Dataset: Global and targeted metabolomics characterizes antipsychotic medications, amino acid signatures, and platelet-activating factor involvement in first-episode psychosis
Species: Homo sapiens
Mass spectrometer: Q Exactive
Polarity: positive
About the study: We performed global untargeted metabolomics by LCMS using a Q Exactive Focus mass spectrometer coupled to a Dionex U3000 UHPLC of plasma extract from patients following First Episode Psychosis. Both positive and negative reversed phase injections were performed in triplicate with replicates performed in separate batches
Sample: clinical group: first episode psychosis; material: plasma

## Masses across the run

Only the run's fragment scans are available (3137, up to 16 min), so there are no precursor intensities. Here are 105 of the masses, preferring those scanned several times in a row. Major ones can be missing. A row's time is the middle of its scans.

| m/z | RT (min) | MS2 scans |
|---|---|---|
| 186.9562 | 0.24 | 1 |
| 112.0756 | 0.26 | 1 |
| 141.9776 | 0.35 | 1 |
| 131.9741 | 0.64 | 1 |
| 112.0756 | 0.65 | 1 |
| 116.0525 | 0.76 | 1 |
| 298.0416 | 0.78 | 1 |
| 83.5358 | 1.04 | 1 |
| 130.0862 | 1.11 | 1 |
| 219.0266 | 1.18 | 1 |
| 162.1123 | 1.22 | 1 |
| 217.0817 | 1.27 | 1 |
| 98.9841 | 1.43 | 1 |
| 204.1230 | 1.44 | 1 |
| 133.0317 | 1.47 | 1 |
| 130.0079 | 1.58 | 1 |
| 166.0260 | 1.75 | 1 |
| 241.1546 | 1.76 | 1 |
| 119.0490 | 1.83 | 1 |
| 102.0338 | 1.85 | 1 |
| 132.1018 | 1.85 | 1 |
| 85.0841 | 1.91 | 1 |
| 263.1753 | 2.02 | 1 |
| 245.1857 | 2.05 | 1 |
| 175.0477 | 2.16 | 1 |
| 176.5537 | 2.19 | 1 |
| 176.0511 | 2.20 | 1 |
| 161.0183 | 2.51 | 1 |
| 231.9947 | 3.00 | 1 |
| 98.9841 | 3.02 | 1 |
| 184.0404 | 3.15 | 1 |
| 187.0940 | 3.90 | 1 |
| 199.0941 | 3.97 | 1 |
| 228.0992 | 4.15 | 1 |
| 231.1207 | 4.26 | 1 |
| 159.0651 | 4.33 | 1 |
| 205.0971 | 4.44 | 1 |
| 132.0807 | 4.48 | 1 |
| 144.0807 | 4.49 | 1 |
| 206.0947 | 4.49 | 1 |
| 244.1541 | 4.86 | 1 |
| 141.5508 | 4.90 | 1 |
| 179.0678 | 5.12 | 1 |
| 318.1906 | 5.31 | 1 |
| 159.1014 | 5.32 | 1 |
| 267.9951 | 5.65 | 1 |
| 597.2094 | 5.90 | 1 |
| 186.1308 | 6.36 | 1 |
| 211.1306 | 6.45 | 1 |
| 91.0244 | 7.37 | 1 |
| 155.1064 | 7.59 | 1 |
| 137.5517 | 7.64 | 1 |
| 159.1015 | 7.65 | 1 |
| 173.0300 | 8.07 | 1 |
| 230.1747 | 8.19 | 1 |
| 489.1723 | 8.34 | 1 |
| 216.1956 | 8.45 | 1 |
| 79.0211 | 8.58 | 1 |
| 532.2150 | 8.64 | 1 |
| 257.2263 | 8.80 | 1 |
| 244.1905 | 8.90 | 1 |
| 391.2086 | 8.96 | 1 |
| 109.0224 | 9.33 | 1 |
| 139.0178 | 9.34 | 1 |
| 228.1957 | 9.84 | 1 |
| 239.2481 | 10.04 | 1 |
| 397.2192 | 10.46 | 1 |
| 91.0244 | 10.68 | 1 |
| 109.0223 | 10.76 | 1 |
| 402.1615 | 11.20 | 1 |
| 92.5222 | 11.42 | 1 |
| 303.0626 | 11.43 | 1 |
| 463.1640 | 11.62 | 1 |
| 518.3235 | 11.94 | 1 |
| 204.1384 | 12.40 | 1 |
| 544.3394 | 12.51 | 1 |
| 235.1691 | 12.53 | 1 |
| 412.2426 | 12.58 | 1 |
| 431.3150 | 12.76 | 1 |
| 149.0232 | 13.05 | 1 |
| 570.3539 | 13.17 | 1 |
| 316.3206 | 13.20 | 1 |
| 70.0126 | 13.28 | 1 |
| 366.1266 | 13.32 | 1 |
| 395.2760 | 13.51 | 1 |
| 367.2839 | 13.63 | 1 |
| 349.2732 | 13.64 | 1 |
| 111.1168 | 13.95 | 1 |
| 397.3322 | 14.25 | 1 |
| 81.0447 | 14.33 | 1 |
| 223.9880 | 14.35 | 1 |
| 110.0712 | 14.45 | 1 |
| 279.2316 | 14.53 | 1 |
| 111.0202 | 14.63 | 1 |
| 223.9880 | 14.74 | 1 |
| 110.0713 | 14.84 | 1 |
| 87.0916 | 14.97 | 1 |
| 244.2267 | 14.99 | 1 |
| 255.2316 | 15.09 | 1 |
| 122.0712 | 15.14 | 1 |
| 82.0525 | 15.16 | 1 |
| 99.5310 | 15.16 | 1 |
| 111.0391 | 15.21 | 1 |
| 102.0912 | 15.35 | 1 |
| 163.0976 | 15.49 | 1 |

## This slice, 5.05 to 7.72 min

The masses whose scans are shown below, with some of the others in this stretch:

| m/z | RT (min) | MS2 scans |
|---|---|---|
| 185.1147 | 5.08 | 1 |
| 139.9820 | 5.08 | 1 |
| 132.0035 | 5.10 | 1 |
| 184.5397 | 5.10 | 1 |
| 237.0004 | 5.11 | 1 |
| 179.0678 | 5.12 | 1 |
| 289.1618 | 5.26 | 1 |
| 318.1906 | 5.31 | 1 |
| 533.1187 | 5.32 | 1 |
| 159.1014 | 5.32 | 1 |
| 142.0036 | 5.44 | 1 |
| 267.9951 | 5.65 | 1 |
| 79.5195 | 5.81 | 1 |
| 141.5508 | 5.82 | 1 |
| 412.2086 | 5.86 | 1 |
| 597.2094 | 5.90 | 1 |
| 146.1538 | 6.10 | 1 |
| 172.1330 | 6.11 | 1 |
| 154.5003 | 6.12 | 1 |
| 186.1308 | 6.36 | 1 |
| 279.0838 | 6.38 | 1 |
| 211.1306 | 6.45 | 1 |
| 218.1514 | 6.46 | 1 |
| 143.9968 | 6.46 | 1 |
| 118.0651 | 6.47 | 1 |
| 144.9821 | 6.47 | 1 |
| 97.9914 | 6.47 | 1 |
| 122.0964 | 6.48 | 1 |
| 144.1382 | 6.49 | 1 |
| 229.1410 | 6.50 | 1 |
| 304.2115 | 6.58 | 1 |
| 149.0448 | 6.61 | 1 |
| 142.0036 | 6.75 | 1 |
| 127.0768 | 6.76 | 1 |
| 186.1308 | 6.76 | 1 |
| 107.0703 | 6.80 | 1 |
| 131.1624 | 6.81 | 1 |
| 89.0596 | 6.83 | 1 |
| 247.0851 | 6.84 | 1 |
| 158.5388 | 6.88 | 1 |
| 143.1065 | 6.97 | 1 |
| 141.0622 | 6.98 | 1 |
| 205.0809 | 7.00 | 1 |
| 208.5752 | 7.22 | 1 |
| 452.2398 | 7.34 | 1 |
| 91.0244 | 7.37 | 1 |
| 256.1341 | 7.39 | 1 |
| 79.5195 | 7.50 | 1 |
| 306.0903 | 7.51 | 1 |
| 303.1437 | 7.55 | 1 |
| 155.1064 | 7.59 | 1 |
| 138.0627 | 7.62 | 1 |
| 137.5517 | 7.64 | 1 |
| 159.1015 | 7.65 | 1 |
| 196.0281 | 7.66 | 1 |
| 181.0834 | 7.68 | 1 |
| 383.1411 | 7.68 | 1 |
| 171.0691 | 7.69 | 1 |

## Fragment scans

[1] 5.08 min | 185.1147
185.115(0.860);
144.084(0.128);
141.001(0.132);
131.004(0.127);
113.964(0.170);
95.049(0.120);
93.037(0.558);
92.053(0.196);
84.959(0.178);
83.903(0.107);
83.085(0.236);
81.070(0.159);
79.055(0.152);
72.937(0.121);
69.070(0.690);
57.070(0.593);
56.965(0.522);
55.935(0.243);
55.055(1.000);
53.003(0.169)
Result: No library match. No formula scored well. Low-mass fragments fit 57.070 C4H9+.

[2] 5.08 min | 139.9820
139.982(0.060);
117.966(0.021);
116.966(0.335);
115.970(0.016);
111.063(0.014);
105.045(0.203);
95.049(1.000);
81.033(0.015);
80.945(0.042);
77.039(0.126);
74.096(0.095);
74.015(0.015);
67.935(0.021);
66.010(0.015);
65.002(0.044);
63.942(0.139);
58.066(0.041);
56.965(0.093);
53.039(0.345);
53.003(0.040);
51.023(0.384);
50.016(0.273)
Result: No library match. No formula scored well.

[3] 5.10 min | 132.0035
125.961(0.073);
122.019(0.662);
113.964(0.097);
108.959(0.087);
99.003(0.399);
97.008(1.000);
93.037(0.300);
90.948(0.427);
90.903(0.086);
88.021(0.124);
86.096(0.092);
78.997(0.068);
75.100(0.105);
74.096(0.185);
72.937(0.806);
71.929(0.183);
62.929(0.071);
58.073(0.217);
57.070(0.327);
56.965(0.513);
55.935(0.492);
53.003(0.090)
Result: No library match. No formula scored well.

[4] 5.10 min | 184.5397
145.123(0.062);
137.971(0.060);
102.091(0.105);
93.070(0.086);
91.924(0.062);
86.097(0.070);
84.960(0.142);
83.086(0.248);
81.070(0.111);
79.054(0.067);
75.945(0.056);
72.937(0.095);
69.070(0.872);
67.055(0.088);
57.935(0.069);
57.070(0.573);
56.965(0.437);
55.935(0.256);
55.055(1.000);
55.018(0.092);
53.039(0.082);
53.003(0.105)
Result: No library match. No formula scored well.

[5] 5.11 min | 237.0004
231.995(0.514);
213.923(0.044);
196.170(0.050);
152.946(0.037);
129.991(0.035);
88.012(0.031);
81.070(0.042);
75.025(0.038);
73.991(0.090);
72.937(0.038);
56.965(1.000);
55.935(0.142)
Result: Likely inorganic or metal-containing ion. Estimated probability 0.80.

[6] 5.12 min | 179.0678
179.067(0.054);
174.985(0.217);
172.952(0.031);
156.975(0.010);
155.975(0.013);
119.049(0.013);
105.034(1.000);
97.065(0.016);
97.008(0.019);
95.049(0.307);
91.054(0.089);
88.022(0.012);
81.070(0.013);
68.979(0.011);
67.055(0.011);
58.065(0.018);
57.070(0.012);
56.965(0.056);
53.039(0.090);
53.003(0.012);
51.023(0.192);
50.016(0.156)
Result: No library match. No formula scored well. Low-mass fragments fit 53.039 C4H5+, 51.023 C4H3+.

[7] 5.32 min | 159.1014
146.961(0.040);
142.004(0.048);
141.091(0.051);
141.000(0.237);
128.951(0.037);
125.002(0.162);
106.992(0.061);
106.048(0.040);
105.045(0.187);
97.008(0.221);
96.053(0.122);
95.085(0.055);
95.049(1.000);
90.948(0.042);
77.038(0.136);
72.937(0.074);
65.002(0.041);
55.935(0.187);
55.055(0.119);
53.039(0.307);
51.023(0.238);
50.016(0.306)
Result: Ion C8H15O3+, likely [M+H]+ of C8H14O3; structure open. Estimated probability 0.87.
Fragment ions: 141.091 C8H13O2+ (H2O lost); 95.085 C7H11+ (CH2O2 + H2O lost); 95.049 C6H7O+; 77.038 C6H5+; 65.002 C4HO+; 55.055 C4H7+; 53.039 C4H5+; 51.023 C4H3+; 50.016 C4H2+•

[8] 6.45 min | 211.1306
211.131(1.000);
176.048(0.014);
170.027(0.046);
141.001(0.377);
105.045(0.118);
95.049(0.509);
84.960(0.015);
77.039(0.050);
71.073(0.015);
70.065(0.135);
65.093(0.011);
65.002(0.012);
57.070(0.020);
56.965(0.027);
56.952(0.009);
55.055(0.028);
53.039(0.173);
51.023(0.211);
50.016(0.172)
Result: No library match. No formula scored well. Low-mass fragments fit 55.055 C4H7+.

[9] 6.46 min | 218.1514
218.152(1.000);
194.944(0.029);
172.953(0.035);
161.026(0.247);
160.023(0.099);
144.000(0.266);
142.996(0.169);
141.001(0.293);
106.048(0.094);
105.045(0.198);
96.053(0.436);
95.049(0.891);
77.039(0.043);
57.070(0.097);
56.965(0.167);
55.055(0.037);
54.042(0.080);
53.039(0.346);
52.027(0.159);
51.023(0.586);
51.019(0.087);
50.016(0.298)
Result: Ion formula probably C12H21NNaO+. This ion alone may not settle the call. Estimated probability 0.88.
Fragment ions: 218.152 precursor; 95.049 C6H7O+; 77.039 C6H5+; 57.070 C4H9+; 55.055 C4H7+; 53.039 C4H5+; 51.023 C4H3+; 50.016 C4H2+•

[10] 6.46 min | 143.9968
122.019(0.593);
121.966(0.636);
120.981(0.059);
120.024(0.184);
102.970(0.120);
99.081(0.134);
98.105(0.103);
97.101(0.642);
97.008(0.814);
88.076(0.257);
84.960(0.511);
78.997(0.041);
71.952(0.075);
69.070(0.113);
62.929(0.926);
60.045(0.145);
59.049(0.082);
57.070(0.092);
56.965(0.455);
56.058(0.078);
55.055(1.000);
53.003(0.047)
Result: Likely inorganic or metal-containing ion. A better scan would help confirm this. Estimated probability 0.78.

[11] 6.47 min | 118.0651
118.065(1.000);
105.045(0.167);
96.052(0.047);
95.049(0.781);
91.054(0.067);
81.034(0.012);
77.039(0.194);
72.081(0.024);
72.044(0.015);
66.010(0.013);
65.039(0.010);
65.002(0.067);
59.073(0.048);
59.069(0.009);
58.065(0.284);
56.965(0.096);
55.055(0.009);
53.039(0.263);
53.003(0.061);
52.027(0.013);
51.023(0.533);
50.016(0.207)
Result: The ion is C8H8N+. May be an in-source fragment.

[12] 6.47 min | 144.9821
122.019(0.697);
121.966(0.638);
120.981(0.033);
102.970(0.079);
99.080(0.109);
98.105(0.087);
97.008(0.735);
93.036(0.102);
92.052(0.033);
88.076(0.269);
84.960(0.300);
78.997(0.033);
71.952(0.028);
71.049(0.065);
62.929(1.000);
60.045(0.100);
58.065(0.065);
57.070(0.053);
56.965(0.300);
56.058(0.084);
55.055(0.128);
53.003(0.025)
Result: Likely inorganic or metal-containing ion. A better scan would help confirm this. Estimated probability 0.78.

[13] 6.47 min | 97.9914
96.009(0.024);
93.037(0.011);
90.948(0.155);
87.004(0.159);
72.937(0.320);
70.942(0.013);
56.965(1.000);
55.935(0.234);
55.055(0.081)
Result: Likely inorganic or metal-containing ion. Estimated probability 0.80.

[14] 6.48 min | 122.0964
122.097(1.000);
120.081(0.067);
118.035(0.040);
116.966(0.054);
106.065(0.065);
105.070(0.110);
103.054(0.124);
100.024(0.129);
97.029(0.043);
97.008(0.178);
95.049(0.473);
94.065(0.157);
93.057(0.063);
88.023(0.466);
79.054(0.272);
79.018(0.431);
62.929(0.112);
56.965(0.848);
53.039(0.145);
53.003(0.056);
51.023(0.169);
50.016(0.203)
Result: Ion formula probably C8H12N+. A better scan would help confirm this. Much of the strong signal is not assigned to this ion.

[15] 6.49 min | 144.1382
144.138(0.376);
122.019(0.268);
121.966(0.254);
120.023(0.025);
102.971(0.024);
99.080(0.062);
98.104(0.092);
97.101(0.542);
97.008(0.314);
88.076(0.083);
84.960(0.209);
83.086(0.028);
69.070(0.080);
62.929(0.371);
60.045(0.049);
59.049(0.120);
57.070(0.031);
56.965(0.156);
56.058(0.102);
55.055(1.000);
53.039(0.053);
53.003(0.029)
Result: The ion is C8H18NO+.

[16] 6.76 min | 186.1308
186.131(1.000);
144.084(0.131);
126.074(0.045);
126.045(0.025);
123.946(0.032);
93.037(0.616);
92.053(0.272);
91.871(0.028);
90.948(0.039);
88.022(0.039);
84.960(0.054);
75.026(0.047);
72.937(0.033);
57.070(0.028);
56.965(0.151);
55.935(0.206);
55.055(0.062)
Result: Ion formula probably C10H20NS+. This ion alone may not settle the call.

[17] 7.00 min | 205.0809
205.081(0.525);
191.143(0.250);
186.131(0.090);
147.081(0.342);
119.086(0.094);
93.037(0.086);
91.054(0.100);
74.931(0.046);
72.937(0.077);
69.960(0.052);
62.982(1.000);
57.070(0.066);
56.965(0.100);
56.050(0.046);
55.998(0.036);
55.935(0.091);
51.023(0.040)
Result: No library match. No formula scored well. Low-mass fragments fit 119.086 C9H11+, 91.054 C7H7+.

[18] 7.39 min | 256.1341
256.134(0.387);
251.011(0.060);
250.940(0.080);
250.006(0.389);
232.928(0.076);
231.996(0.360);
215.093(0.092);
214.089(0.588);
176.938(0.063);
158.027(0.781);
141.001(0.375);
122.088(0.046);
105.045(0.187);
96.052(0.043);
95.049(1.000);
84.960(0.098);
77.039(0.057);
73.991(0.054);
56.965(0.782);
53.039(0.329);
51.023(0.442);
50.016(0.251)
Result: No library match. No formula scored well. Low-mass fragments fit 105.045 C6H5N2+, 77.039 C6H5+, 53.039 C4H5+, 51.023 C4H3+.

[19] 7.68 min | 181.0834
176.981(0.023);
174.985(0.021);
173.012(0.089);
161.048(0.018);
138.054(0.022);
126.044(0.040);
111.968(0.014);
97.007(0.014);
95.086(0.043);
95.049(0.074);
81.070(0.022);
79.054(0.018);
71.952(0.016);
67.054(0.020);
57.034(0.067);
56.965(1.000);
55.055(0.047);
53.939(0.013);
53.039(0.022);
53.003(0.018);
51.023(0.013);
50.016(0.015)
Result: The ion is C8H14NaO3+. This ion alone may not settle the call. Much of the strong signal is not assigned to this ion.

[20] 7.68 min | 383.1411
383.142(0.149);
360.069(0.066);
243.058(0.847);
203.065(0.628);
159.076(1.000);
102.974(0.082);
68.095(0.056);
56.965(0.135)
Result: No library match. Tentative formulas, best first: C21H23N2O3S+, score 0.31. Low-mass fragments fit 159.076 C6H11N2O3+.

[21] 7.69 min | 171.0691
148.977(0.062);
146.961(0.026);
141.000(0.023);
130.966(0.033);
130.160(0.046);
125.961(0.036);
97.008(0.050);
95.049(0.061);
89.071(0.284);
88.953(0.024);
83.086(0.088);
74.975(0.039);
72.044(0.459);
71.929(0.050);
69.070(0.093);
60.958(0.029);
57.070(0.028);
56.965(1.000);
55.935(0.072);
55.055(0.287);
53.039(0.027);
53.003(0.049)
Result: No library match. No formula scored well. Low-mass fragments fit 83.086 C6H11+, 69.070 C5H9+, 55.055 C4H7+.

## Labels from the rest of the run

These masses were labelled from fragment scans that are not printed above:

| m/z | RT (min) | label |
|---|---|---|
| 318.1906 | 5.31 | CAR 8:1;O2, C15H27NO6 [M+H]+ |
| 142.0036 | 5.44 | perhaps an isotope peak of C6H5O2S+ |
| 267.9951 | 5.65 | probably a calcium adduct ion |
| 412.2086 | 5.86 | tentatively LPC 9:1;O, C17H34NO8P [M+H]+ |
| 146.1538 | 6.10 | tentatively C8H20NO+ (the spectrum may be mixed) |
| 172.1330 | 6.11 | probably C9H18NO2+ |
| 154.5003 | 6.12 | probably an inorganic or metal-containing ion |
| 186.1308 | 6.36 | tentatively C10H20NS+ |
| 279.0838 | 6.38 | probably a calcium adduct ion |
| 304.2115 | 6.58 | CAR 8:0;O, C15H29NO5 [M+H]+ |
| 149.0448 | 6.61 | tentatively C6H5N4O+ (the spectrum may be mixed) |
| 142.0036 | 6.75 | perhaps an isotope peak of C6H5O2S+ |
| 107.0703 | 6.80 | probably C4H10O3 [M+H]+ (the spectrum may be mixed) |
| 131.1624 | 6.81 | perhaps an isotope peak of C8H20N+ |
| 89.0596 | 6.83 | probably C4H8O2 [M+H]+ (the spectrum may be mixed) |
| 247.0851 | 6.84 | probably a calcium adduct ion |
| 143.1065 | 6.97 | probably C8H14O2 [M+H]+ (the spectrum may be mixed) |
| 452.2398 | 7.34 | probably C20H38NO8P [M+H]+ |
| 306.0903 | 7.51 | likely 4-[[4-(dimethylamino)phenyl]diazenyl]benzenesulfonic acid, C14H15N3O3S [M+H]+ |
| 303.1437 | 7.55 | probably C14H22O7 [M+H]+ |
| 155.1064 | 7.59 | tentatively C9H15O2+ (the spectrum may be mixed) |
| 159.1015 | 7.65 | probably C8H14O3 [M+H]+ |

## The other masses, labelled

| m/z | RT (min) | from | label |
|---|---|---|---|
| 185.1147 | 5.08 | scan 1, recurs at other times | unassigned (perhaps background, or a peak's tail) |
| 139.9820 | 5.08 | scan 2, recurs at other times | unassigned (perhaps background, or a peak's tail) |
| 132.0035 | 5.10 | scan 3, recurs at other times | unassigned (perhaps background, or a peak's tail) |
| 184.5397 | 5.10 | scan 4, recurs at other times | unassigned (perhaps background, or a peak's tail) |
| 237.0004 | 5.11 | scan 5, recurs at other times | probably an inorganic or metal-containing ion (perhaps background, or a peak's tail) |
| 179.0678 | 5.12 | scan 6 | unassigned |
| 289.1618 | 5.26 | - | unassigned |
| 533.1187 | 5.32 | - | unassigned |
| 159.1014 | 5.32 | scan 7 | probably C8H14O3 [M+H]+ |
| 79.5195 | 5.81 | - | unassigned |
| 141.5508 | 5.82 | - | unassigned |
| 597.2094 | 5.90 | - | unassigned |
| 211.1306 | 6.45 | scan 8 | unassigned |
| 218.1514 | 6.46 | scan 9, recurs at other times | tentatively C12H21NNaO+ (perhaps background, or a peak's tail) |
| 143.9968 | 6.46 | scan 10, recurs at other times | probably an inorganic or metal-containing ion (perhaps background, or a peak's tail) |
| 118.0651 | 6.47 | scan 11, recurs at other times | probably C8H8N+ (perhaps background, or a peak's tail) |
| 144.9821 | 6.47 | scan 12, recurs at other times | probably an inorganic or metal-containing ion (perhaps background, or a peak's tail) |
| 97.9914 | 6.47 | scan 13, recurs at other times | probably an inorganic or metal-containing ion (perhaps background, or a peak's tail) |
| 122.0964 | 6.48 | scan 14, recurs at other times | tentatively C8H12N+ (the spectrum may be mixed) (perhaps background, or a peak's tail) |
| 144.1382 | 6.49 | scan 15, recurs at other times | probably C8H18NO+ (perhaps background, or a peak's tail) |
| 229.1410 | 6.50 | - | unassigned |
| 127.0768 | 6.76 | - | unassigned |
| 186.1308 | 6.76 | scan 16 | tentatively C10H20NS+ |
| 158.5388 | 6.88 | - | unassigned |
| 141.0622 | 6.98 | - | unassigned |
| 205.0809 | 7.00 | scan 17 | unassigned |
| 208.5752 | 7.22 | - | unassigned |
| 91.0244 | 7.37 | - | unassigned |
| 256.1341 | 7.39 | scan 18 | unassigned |
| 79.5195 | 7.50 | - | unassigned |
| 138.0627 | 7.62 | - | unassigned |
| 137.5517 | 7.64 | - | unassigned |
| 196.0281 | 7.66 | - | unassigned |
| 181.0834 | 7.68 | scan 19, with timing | probably [M+Na]+ of the molecule that gives 159.1015 (C8H14O3) |
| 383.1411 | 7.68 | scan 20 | unassigned |
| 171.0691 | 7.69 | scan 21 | unassigned |

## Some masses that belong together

- At 7.65 min, 2 masses probably come from one molecule, C8H14O3: 159.1015 [M+H]+ and 181.0834 [M+Na]+.